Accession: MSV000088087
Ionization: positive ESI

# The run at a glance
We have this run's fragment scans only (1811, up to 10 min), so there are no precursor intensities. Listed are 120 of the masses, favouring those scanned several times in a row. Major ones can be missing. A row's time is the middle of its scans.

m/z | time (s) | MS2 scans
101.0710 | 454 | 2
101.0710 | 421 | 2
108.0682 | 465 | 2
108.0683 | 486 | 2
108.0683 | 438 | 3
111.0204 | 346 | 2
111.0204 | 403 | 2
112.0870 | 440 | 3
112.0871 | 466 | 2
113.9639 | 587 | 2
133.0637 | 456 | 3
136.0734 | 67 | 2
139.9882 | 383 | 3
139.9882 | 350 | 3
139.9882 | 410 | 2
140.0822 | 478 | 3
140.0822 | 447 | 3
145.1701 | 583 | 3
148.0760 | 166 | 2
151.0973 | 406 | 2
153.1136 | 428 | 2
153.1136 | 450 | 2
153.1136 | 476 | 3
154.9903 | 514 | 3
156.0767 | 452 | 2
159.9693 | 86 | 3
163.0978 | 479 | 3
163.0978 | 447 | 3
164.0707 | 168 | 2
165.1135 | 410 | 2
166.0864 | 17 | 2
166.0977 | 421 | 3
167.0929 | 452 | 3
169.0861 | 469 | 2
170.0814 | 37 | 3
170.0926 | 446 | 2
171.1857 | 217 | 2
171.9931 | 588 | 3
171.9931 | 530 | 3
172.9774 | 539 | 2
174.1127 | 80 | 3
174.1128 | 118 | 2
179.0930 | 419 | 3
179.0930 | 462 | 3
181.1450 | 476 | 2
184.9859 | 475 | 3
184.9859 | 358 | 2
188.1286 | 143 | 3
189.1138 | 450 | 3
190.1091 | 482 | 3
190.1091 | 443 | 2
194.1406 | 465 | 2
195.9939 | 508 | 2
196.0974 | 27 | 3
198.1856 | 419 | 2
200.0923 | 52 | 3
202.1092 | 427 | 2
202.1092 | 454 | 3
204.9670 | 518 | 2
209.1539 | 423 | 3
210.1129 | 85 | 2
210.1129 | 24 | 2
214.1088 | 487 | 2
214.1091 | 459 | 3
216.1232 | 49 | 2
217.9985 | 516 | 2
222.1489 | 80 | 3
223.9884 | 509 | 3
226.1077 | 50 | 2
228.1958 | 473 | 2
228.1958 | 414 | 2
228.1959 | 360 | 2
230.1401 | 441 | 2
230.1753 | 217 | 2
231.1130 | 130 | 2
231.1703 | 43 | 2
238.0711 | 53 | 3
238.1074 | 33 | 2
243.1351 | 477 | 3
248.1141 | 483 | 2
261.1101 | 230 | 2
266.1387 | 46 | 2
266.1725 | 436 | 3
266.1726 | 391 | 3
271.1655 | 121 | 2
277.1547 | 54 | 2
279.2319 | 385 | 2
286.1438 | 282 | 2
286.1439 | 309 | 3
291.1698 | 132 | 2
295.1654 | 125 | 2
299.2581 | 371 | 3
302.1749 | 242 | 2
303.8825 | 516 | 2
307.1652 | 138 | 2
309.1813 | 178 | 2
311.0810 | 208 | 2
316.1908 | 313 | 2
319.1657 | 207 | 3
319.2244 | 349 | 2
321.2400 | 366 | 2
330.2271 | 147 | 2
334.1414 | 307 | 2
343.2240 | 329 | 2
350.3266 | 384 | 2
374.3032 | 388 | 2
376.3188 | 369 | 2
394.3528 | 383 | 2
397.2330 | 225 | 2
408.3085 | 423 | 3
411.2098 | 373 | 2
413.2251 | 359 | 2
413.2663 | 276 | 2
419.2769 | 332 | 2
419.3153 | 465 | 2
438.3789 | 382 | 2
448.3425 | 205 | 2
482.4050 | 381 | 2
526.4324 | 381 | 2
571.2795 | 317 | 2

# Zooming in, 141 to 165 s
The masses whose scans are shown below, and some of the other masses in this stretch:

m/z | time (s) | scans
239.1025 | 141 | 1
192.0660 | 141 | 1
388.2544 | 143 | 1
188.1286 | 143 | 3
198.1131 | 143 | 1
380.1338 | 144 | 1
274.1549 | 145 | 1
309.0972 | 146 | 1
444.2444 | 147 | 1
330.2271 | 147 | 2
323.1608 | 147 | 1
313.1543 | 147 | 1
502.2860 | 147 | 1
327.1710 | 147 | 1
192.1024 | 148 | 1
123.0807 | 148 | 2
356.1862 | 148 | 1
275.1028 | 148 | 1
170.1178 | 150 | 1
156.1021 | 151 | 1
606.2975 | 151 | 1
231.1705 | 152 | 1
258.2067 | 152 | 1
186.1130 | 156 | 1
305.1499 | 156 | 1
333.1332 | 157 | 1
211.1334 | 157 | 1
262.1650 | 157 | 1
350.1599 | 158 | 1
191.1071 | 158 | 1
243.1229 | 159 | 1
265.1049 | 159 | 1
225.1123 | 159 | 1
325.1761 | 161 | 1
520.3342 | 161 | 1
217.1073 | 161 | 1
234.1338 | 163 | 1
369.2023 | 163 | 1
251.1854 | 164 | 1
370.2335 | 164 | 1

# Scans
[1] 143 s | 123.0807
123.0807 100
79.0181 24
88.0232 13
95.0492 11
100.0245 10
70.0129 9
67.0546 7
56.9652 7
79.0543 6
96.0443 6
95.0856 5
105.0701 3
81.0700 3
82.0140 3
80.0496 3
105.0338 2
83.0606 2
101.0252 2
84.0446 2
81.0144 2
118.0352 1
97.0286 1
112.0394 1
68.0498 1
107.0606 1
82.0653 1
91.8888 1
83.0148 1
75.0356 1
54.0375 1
Assigned ions: 95.0492 C6H7O+, 79.0181 C5H3O+, 67.0546 C5H7+. Likely formula C8H10O ([M+H]+, ion C8H11O+). Confidence 0.94.

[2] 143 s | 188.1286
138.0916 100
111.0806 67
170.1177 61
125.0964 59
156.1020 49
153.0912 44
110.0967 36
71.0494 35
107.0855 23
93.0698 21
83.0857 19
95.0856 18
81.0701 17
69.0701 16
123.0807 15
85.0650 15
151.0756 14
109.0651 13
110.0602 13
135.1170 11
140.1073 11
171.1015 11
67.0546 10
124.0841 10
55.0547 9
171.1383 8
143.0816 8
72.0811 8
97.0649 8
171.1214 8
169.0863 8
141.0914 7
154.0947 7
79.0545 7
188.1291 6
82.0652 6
Peaks explained: 138.0916 C8H12NO+, 111.0806 C7H11O+. Ion formula C9H18NO3+; adduct and structure open. Confidence 0.96.

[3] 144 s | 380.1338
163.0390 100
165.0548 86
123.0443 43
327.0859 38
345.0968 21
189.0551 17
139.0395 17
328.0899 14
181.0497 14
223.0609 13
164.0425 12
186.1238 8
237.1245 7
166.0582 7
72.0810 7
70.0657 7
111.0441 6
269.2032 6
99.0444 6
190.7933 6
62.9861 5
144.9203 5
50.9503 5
Assigned product ions: 327.0859 C18H15O6+, 165.0548 C9H9O3+, 163.0390 C9H7O3+, 123.0443 C7H7O2+. Likely formula C18H18O8 ([M+NH4]+, ion C18H22NO8+). Confidence 0.96.

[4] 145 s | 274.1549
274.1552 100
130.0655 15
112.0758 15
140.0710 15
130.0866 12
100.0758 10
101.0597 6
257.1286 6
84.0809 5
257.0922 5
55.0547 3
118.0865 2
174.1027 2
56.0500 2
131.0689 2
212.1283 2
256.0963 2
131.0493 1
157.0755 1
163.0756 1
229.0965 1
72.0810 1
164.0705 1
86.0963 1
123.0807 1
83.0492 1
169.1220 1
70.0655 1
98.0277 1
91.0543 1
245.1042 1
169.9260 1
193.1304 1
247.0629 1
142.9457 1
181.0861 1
Assigned ions: 140.0710 C7H10NO2+, 130.0866 C6H12NO2+, 130.0655 C9H8N+, 112.0758 C6H10NO+. Ion formula C15H20N3O2+; adduct and structure open. Confidence 0.98.

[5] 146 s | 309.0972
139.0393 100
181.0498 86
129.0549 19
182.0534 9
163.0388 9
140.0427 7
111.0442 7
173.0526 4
Fragments: 181.0498 C9H9O4+, 163.0388 C9H7O3+, 139.0393 C7H7O3+, 129.0549 C6H9O3+. Ion formula probably C15H17O7+. Confidence 0.88.

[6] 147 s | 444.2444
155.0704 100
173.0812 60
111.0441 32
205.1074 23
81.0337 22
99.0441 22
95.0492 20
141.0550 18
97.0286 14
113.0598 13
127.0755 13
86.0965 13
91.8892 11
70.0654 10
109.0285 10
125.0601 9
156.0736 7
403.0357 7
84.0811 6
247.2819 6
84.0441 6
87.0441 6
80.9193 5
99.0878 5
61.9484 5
Peaks explained: 205.1074 C9H17O5+, 173.0812 C8H13O4+, 155.0704 C8H11O3+, 111.0441 C6H7O2+, 99.0441 C5H7O2+, 81.0337 C5H5O+. Likely formula C18H34O11 ([M+NH4]+, ion C18H38NO11+). Confidence 0.93. Class: Organooxygen compounds.
Possible structures for C18H34O11 [M+NH4]+ (probability):
COCC1OC(OC2C(COC)OC(O)C(OC)C2OC)C(OC)C(OC)C1O (0.27)
COCC1OC(OC2C(CO)OC(O)C(OC)C2OC)C(OC)C(OC)C1OC (0.06)
something else (0.67)

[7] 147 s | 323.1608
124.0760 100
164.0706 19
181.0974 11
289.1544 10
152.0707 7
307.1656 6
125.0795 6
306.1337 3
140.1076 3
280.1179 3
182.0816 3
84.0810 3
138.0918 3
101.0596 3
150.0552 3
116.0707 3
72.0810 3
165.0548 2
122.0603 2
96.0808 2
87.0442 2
Peaks explained: 164.0706 C9H10NO2+, 124.0760 C7H10NO+. Ion formula C16H23N2O5+; adduct and structure open. Confidence 0.98.

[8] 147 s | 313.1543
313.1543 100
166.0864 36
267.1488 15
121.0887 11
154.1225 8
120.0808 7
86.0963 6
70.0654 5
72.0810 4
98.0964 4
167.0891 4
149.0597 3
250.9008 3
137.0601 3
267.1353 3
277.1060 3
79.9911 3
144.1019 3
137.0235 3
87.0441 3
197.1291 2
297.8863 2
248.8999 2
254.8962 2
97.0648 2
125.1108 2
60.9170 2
Fragments: 267.1488 C17H19N2O+, 166.0864 C9H12NO2+, 154.1225 C9H16NO+. Likely formula C18H20N2O3 ([M+H]+, ion C18H21N2O3+). Confidence 0.92. Class: Carboxylic acids and derivatives.
Possible structures for C18H20N2O3 [M+H]+ (probability):
Phe-Phe, NC(Cc1ccccc1)C(=O)NC(Cc1ccccc1)C(=O)O (0.14)
something else (0.86)

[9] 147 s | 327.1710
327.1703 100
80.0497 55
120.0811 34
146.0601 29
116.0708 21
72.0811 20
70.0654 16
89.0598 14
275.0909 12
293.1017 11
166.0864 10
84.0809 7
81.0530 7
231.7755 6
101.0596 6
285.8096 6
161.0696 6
Ranked ion formulas (unconfirmed): C19H23N2O3+ 0.62. Top candidate: [M+H]+ of C19H22N2O3. Under C19H23N2O3+: peaks explained: 146.0601 C9H8NO+, 120.0811 C8H10N+, 116.0708 C5H10NO2+, 80.0497 C5H6N+, 72.0811 C4H10N+, 70.0654 C4H8N+.

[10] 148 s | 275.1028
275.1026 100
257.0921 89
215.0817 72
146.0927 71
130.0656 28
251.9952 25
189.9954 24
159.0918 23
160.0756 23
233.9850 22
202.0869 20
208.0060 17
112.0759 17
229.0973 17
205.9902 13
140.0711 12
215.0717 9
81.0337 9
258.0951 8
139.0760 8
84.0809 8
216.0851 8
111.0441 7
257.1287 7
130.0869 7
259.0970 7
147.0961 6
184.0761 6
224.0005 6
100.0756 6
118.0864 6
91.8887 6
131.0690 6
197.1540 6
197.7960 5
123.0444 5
Neutral losses: H2O to 257.0921, CH2O2 to 229.0973, C2H4O2 to 215.0817. Peaks explained: 257.0921 C14H13N2O3+, 215.0817 C12H11N2O2+, 159.0918 C10H11N2+, 130.0656 C9H8N+. Likely formula C14H14N2O4 ([M+H]+, ion C14H15N2O4+). Confidence 0.77.

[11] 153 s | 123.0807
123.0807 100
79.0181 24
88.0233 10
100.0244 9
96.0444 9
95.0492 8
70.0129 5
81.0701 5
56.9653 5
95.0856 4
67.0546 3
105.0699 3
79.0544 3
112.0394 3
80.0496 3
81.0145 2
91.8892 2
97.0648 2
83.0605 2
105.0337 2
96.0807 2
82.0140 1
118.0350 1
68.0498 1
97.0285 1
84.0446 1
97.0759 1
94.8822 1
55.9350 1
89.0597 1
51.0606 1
Assigned product ions: 95.0492 C6H7O+, 79.0181 C5H3O+. Likely formula C8H10O ([M+H]+, ion C8H11O+). Confidence 0.93.

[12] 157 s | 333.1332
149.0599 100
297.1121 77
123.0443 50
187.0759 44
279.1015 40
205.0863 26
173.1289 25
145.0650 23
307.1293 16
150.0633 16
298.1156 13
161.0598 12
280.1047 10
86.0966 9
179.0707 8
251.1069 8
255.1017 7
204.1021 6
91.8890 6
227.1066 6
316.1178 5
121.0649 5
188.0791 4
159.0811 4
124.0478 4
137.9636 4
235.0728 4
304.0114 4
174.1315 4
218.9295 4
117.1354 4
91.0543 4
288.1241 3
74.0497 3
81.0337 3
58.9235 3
Assigned ions: 297.1121 C18H17O4+, 279.1015 C18H15O3+, 205.0863 C12H13O3+, 187.0759 C12H11O2+, 149.0599 C9H9O2+, 123.0443 C7H7O2+. Ion formula C18H21O6+; adduct and structure open. Confidence 1.00.

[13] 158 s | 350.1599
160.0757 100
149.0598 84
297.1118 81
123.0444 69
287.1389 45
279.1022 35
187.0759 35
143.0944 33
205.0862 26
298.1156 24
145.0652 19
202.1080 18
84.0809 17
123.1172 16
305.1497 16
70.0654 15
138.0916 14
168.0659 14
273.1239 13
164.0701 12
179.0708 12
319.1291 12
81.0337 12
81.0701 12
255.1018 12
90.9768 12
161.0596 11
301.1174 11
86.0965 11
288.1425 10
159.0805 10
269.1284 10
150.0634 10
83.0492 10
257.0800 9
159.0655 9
Likely formula C18H23NO6 ([M+H]+, ion C18H24NO6+). Confidence 0.75.

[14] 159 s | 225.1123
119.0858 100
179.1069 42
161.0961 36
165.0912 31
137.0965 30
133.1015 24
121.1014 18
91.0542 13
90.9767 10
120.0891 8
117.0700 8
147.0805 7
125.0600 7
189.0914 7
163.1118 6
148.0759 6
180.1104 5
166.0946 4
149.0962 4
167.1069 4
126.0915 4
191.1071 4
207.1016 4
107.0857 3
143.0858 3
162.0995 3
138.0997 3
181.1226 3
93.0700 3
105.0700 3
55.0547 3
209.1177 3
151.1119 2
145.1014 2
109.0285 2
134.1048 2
Assigned product ions: 179.1069 C11H15O2+, 161.0961 C11H13O+, 119.0858 C9H11+. Ion formula C12H17O4+; adduct and structure open. Confidence 1.00.

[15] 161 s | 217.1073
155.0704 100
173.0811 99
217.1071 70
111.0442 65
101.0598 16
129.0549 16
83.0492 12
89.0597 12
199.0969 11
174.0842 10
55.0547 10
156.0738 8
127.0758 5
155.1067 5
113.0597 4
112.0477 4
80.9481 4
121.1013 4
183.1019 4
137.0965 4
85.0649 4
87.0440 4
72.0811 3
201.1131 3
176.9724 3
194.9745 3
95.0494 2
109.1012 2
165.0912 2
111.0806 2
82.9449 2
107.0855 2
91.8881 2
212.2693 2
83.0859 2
Assigned ions: 173.0811 C8H13O4+, 155.0704 C8H11O3+, 129.0549 C6H9O3+, 111.0442 C6H7O2+, 101.0598 C5H9O2+, 83.0492 C5H7O+. Ion formula C10H17O5+; adduct and structure open. Confidence 0.99.

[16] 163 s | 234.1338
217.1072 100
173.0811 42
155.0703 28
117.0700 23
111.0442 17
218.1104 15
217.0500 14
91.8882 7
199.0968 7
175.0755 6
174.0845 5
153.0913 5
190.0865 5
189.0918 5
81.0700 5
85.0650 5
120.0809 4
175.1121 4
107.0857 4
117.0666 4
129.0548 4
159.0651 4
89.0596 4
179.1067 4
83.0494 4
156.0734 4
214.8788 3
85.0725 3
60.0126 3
Fragments: 217.1072 C10H17O5+, 199.0968 C10H15O4+, 173.0811 C8H13O4+, 155.0703 C8H11O3+, 117.0700 C9H9+, 111.0442 C6H7O2+. Ion formula C10H20NO5+; adduct and structure open. Confidence 1.00.

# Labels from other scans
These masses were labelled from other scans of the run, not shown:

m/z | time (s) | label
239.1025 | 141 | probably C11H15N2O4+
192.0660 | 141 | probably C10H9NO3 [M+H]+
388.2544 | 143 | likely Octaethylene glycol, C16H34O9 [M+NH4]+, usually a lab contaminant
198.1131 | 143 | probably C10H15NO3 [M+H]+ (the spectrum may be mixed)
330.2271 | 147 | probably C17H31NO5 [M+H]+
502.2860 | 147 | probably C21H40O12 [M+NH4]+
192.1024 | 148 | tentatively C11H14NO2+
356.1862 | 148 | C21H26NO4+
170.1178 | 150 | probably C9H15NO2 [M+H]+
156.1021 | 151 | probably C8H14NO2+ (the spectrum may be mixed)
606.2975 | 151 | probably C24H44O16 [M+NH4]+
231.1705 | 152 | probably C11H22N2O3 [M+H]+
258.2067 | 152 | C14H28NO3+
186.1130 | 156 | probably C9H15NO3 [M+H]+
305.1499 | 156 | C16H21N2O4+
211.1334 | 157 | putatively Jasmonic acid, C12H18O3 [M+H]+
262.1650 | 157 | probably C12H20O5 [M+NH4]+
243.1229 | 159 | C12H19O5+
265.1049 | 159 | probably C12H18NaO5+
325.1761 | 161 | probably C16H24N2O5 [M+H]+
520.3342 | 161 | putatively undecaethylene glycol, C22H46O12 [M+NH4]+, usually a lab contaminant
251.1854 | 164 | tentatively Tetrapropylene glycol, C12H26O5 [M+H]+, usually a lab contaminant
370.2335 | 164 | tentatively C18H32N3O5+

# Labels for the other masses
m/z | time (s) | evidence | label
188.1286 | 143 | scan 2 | C9H18NO3+
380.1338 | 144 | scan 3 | probably C18H18O8 [M+NH4]+
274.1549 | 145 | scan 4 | C15H20N3O2+
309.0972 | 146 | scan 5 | tentatively C15H17O7+
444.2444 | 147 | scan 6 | probably C18H34O11 [M+NH4]+
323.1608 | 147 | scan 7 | C16H23N2O5+
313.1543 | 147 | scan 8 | probably C18H20N2O3 [M+H]+
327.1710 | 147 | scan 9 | unknown
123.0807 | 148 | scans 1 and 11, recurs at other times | probably C8H10O [M+H]+ (perhaps background, or a peak's tail)
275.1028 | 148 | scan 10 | probably C14H14N2O4 [M+H]+
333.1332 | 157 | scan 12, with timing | probably [M+H-NH3]+ of the molecule that gives 350.1599 (C18H23NO6)
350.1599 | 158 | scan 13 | probably C18H23NO6 [M+H]+
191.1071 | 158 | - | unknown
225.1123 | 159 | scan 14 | C12H17O4+
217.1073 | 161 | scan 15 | C10H17O5+
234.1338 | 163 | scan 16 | C10H20NO5+
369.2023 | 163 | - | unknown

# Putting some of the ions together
- At 158 s, 2 masses probably come from one molecule, C18H23NO6: 350.1599 [M+H]+ and 333.1332 [M+H-NH3]+.